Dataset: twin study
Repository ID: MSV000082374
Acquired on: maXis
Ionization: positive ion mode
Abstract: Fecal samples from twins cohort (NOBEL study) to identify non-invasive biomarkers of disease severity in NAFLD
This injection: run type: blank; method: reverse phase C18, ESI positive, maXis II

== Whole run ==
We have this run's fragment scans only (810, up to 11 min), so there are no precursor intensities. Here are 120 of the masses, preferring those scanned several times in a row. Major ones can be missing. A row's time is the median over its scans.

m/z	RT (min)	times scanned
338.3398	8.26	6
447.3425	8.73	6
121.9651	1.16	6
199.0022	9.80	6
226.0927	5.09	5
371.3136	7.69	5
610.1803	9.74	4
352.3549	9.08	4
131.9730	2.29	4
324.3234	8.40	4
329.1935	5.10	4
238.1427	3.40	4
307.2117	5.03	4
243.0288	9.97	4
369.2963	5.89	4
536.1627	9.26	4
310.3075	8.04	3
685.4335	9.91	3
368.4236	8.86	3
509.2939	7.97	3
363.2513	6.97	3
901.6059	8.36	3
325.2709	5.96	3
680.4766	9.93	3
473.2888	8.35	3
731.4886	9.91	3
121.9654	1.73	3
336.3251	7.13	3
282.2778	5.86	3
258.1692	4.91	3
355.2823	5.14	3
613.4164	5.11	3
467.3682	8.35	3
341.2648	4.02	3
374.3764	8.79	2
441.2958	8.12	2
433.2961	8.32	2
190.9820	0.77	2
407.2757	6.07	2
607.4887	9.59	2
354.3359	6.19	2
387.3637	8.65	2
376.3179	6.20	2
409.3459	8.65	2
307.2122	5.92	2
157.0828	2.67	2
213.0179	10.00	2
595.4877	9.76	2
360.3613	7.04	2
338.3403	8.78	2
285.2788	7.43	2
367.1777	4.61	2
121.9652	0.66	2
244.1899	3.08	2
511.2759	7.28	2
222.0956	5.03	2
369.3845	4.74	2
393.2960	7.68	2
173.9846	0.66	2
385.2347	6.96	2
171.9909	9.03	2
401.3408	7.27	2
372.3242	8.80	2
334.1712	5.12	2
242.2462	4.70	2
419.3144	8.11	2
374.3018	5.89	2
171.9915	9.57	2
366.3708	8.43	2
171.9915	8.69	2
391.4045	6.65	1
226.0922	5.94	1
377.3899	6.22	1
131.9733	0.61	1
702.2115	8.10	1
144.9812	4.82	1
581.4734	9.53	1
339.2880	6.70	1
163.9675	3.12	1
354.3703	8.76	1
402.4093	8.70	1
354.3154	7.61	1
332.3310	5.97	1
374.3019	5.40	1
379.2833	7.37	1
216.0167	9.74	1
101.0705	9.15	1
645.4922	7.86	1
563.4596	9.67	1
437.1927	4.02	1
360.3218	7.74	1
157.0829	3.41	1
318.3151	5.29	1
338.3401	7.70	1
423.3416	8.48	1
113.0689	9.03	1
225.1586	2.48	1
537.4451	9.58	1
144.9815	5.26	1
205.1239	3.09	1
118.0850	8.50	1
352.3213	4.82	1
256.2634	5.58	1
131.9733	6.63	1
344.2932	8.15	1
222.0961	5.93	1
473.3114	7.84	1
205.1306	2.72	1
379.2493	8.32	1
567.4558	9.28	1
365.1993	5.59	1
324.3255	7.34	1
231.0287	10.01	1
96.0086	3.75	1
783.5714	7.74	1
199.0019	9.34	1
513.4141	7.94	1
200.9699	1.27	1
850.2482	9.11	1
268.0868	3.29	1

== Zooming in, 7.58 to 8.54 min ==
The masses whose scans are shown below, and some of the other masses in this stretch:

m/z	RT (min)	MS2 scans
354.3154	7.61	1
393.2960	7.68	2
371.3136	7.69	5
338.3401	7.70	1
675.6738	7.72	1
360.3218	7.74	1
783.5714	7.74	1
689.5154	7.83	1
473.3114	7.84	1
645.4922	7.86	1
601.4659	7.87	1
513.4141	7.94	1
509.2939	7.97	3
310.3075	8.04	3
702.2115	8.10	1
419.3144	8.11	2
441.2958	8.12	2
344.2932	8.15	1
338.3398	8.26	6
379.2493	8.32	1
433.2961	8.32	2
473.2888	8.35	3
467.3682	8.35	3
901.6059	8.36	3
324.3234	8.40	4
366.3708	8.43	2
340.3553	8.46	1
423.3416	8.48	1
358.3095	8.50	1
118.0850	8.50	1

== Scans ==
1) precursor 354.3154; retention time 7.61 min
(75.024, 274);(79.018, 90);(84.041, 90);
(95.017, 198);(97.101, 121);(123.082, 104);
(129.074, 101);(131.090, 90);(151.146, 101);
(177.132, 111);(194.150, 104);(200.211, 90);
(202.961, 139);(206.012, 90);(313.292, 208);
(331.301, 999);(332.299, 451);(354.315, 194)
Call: Unknown.

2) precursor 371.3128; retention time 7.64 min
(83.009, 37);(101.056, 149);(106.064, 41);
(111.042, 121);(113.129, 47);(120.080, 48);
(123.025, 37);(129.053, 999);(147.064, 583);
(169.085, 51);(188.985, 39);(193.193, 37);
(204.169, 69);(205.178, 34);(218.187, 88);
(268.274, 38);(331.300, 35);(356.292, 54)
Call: Ion formula C22H43O4+; adduct and structure open. This scan alone may not settle the call. Some main peaks are unassigned, so the spectrum may be mixed.

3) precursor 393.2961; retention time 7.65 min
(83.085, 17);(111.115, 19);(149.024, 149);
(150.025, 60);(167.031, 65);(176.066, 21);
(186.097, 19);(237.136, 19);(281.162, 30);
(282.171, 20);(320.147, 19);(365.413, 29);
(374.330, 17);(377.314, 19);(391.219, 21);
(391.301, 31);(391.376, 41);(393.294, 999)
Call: Ion formula probably C22H42NaO4+. This scan alone may not settle the call.

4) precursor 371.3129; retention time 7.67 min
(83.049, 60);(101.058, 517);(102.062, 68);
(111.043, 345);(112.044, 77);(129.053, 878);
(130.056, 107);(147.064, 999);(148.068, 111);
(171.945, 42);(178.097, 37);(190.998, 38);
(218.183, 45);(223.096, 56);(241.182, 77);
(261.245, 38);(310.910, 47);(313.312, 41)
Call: Likely Di(2-ethylhexyl) adipate, CCCCC(CC)COC(=O)CCCCC(=O)OCC(CC)CCCC (C22H42O4, [M+H]+). (p = 0.83). Likely class: Fatty Acyls.
Structure candidates for C22H42O4 [M+H]+, most likely first:
Di(2-ethylhexyl) adipate, CCCCC(CC)COC(=O)CCCCC(=O)OCC(CC)CCCC: 0.83
something else: 0.17
Peaks:
147.064 C6H11O4+
129.053 C6H9O3+
83.049 C5H7O+

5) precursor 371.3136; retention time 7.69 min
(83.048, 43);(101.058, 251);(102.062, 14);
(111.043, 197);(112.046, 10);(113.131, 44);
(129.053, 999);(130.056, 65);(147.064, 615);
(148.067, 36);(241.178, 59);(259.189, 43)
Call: Di(2-ethylhexyl) adipate, C22H42O4, [M+H]+, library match (level 2). SMILES CCCCC(CC)COC(=O)CCCCC(=O)OCC(CC)CCCC. Class: Lipids and lipid-like molecules / Fatty Acyls.
Peaks:
259.189 C14H27O4+
241.178 C14H25O3+
147.064 C6H11O4+
129.053 C6H9O3+
111.043 C6H7O2+
101.058 C5H9O2+

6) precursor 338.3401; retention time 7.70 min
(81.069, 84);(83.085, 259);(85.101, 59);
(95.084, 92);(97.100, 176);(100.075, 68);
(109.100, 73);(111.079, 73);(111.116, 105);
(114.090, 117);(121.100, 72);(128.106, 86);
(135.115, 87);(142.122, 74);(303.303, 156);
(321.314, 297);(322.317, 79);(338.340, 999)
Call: C22H43NO, seen as [M+H]+: FA 22:1 amide. (fatty acid amide).
Peaks:
338.340 C22H44NO+ precursor
321.314 C22H41O+
303.303 C22H39+
142.122 C8H16NO+
135.115 C10H15+
128.106 C7H14NO+
121.100 C9H13+
114.090 C6H12NO+
111.116 C8H15+
111.079 C7H11O+
109.100 C8H13+
100.075 C5H10NO+
97.100 C7H13+
95.084 C7H11+
85.101 C6H13+
83.085 C6H11+
81.069 C6H9+

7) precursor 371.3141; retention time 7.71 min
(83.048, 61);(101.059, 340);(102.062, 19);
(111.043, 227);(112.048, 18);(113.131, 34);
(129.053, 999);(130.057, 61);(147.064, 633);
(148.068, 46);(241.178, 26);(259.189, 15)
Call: [M+H]+ of Di(2-ethylhexyl) adipate (C22H42O4); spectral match. CCCCC(CC)COC(=O)CCCCC(=O)OCC(CC)CCCC. Compound class: Lipids and lipid-like molecules / Fatty Acyls.
Peaks:
259.189 C14H27O4+
241.178 C14H25O3+
147.064 C6H11O4+
129.053 C6H9O3+
111.043 C6H7O2+
101.059 C5H9O2+

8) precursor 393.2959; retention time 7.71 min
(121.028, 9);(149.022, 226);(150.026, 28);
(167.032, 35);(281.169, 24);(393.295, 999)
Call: Appears at about the same time as scan 4, and the two masses fit one molecule, C22H42O4, as [M+H]+ there and [M+Na]+ here. So this ion is probably C22H42NaO4+.

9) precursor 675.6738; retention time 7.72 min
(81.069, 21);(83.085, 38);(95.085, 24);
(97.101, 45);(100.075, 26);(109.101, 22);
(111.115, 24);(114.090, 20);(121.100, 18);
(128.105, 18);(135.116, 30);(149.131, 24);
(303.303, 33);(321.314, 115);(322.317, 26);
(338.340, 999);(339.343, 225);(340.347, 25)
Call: Elutes with scan 6, and together they fit one molecule, C22H43NO, as [M+H]+ there and [2M+H]+ here. That would make the ion C44H87N2O2+.
Peaks:
338.340 C22H44NO+
321.314 C22H41O+
97.101 C7H13+

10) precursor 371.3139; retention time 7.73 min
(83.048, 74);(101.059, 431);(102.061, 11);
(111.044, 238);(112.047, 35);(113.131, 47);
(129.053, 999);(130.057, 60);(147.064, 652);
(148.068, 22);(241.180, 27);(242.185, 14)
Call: [M+H]+ of C22H42O4. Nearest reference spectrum Di(2-ethylhexyl) adipate, CCCCC(CC)COC(=O)CCCCC(=O)OCC(CC)CCCC; the fit is partial, so an isomer is as likely. Compound class: Lipids and lipid-like molecules > Fatty Acyls.
Peaks:
241.180 C14H25O3+
129.053 C6H9O3+
111.044 C6H7O2+
101.059 C5H9O2+

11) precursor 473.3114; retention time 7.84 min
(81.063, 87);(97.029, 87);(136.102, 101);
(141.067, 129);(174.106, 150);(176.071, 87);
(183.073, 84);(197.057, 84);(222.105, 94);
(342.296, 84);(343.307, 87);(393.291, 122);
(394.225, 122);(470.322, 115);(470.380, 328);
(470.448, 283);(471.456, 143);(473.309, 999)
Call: Unassigned.

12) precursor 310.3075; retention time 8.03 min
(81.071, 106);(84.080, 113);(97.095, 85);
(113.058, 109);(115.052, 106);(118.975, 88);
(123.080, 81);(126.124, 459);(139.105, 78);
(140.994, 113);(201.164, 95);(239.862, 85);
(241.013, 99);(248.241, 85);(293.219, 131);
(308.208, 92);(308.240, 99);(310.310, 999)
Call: No annotation.

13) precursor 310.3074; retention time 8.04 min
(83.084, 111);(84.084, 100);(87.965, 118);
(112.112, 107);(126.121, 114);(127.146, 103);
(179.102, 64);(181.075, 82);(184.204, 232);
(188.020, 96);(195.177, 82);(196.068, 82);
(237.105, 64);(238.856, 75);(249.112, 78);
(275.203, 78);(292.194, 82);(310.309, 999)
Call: No confident match or formula.

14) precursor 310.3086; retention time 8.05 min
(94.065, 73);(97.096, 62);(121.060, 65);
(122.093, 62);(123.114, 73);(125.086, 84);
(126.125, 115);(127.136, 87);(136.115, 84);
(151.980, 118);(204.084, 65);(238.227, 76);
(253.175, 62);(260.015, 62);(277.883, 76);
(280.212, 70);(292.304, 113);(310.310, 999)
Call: Ion formula probably C20H40NO+. This scan alone may not settle the call.

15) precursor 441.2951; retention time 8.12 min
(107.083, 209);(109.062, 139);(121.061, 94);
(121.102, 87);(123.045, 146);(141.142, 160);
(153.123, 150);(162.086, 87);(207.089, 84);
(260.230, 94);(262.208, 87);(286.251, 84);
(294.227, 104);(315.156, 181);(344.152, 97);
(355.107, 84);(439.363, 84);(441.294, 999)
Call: Not annotated.

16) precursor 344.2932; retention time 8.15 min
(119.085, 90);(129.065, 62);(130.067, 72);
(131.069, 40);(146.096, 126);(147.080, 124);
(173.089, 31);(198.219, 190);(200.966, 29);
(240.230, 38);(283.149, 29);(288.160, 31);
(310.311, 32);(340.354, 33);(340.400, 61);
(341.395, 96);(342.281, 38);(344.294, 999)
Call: Ion formula probably C23H38NO+.

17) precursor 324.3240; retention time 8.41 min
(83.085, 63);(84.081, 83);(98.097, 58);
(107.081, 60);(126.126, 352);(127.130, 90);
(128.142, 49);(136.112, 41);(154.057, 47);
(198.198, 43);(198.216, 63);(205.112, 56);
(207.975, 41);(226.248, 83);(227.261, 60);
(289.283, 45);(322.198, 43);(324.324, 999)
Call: Tentative formulas, best first: C21H42NO+, score 0.30.

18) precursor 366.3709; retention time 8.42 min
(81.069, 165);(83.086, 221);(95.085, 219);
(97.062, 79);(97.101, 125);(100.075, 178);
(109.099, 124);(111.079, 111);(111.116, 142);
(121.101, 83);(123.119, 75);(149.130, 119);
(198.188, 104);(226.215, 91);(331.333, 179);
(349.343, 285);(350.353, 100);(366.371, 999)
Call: Ion C24H48NO+, likely [M+H]+ of C24H47NO; structure open. (p = 0.87). Likely class: Fatty Acyls. This scan alone may not settle the call.
Peaks:
366.371 C24H48NO+ precursor
349.343 C24H45O+
331.333 C24H43+
226.215 C14H28NO+
121.101 C9H13+
111.116 C8H15+
111.079 C7H11O+
100.075 C5H10NO+
97.101 C7H13+
95.085 C7H11+
83.086 C6H11+
81.069 C6H9+

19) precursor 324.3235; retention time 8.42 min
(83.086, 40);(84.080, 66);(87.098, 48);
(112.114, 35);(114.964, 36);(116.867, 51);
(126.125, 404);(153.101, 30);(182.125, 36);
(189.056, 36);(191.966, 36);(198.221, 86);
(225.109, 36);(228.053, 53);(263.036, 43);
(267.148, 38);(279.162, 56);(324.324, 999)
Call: Unassigned.

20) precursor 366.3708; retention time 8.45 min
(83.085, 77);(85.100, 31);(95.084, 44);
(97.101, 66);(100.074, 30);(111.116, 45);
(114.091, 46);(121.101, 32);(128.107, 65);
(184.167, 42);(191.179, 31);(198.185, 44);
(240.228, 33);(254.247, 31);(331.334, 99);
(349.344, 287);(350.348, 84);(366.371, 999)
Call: Ion formula C24H48NO+; adduct and structure open. (p = 1.00). Likely class: Fatty Acyls.
Peaks:
366.371 C24H48NO+ precursor
349.344 C24H45O+
331.334 C24H43+
254.247 C16H32NO+
198.185 C12H24NO+
191.179 C14H23+
128.107 C7H14NO+
121.101 C9H13+
114.091 C6H12NO+
111.116 C8H15+
97.101 C7H13+
95.084 C7H11+
85.100 C6H13+
83.085 C6H11+

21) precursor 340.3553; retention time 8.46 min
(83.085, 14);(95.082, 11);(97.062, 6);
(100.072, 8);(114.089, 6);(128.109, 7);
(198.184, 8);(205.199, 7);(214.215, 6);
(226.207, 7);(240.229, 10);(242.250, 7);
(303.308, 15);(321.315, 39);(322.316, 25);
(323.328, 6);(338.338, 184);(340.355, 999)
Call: Ion formula probably C22H46NO+. This spectrum alone may not be enough to confirm it.

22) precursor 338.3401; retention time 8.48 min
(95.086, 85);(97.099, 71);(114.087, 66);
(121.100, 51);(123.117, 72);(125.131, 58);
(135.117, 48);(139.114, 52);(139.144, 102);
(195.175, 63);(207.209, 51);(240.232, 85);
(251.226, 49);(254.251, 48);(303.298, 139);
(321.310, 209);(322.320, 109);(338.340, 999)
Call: Ion formula probably C22H44NO+.

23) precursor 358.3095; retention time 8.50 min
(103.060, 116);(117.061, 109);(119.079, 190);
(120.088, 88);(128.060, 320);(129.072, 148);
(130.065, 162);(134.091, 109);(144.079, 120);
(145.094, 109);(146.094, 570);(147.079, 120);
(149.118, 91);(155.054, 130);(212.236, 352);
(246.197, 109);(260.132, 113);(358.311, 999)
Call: Not annotated.

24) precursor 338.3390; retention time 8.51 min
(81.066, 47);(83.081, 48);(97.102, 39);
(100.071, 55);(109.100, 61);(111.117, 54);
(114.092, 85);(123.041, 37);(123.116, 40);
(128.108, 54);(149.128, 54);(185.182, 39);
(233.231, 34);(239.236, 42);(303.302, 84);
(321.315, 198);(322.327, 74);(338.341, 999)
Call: Ion formula probably C22H44NO+. This scan alone may not settle the call.

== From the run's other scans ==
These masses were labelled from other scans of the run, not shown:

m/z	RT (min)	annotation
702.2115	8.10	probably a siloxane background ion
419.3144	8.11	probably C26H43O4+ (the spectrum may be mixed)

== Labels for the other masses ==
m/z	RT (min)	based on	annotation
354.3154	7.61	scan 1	unlabelled
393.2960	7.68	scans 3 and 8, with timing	probably [M+Na]+ of the molecule that gives 371.3136 (likely Di(2-ethylhexyl) adipate), usually a lab contaminant
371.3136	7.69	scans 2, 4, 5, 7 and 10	likely Di(2-ethylhexyl) adipate, C22H42O4 [M+H]+, usually a lab contaminant
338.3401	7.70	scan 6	putatively FA 22:1 amide, C22H43NO [M+H]+, usually a lab contaminant
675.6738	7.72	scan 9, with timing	probably [2M+H]+ of the molecule that gives 338.3401 (putatively FA 22:1 amide), usually a lab contaminant
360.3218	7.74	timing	probably [M+Na]+ of the molecule that gives 338.3401 (putatively FA 22:1 amide), usually a lab contaminant
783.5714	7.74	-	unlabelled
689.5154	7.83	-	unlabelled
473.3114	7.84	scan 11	unlabelled
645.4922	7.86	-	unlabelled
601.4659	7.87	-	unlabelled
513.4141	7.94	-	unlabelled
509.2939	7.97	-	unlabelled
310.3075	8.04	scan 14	tentatively C20H40NO+
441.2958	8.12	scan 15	unlabelled
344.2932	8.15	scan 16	tentatively C23H38NO+
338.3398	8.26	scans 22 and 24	tentatively C22H44NO+
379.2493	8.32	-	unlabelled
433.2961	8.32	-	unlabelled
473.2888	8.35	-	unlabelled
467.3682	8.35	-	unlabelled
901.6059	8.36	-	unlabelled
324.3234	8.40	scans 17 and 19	unlabelled
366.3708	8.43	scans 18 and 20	probably C24H47NO [M+H]+
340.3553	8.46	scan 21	tentatively C22H46NO+
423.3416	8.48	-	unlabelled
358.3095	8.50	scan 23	unlabelled
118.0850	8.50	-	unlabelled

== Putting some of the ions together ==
- At 7.69 min, 2 masses probably come from one molecule, likely Di(2-ethylhexyl) adipate (C22H42O4), usually a lab contaminant: 371.3136 [M+H]+ and 393.2960 [M+Na]+.
- At 7.70 min, 3 masses probably come from one molecule, putatively FA 22:1 amide (C22H43NO), usually a lab contaminant: 338.3401 [M+H]+, 360.3218 [M+Na]+ and 675.6738 [2M+H]+.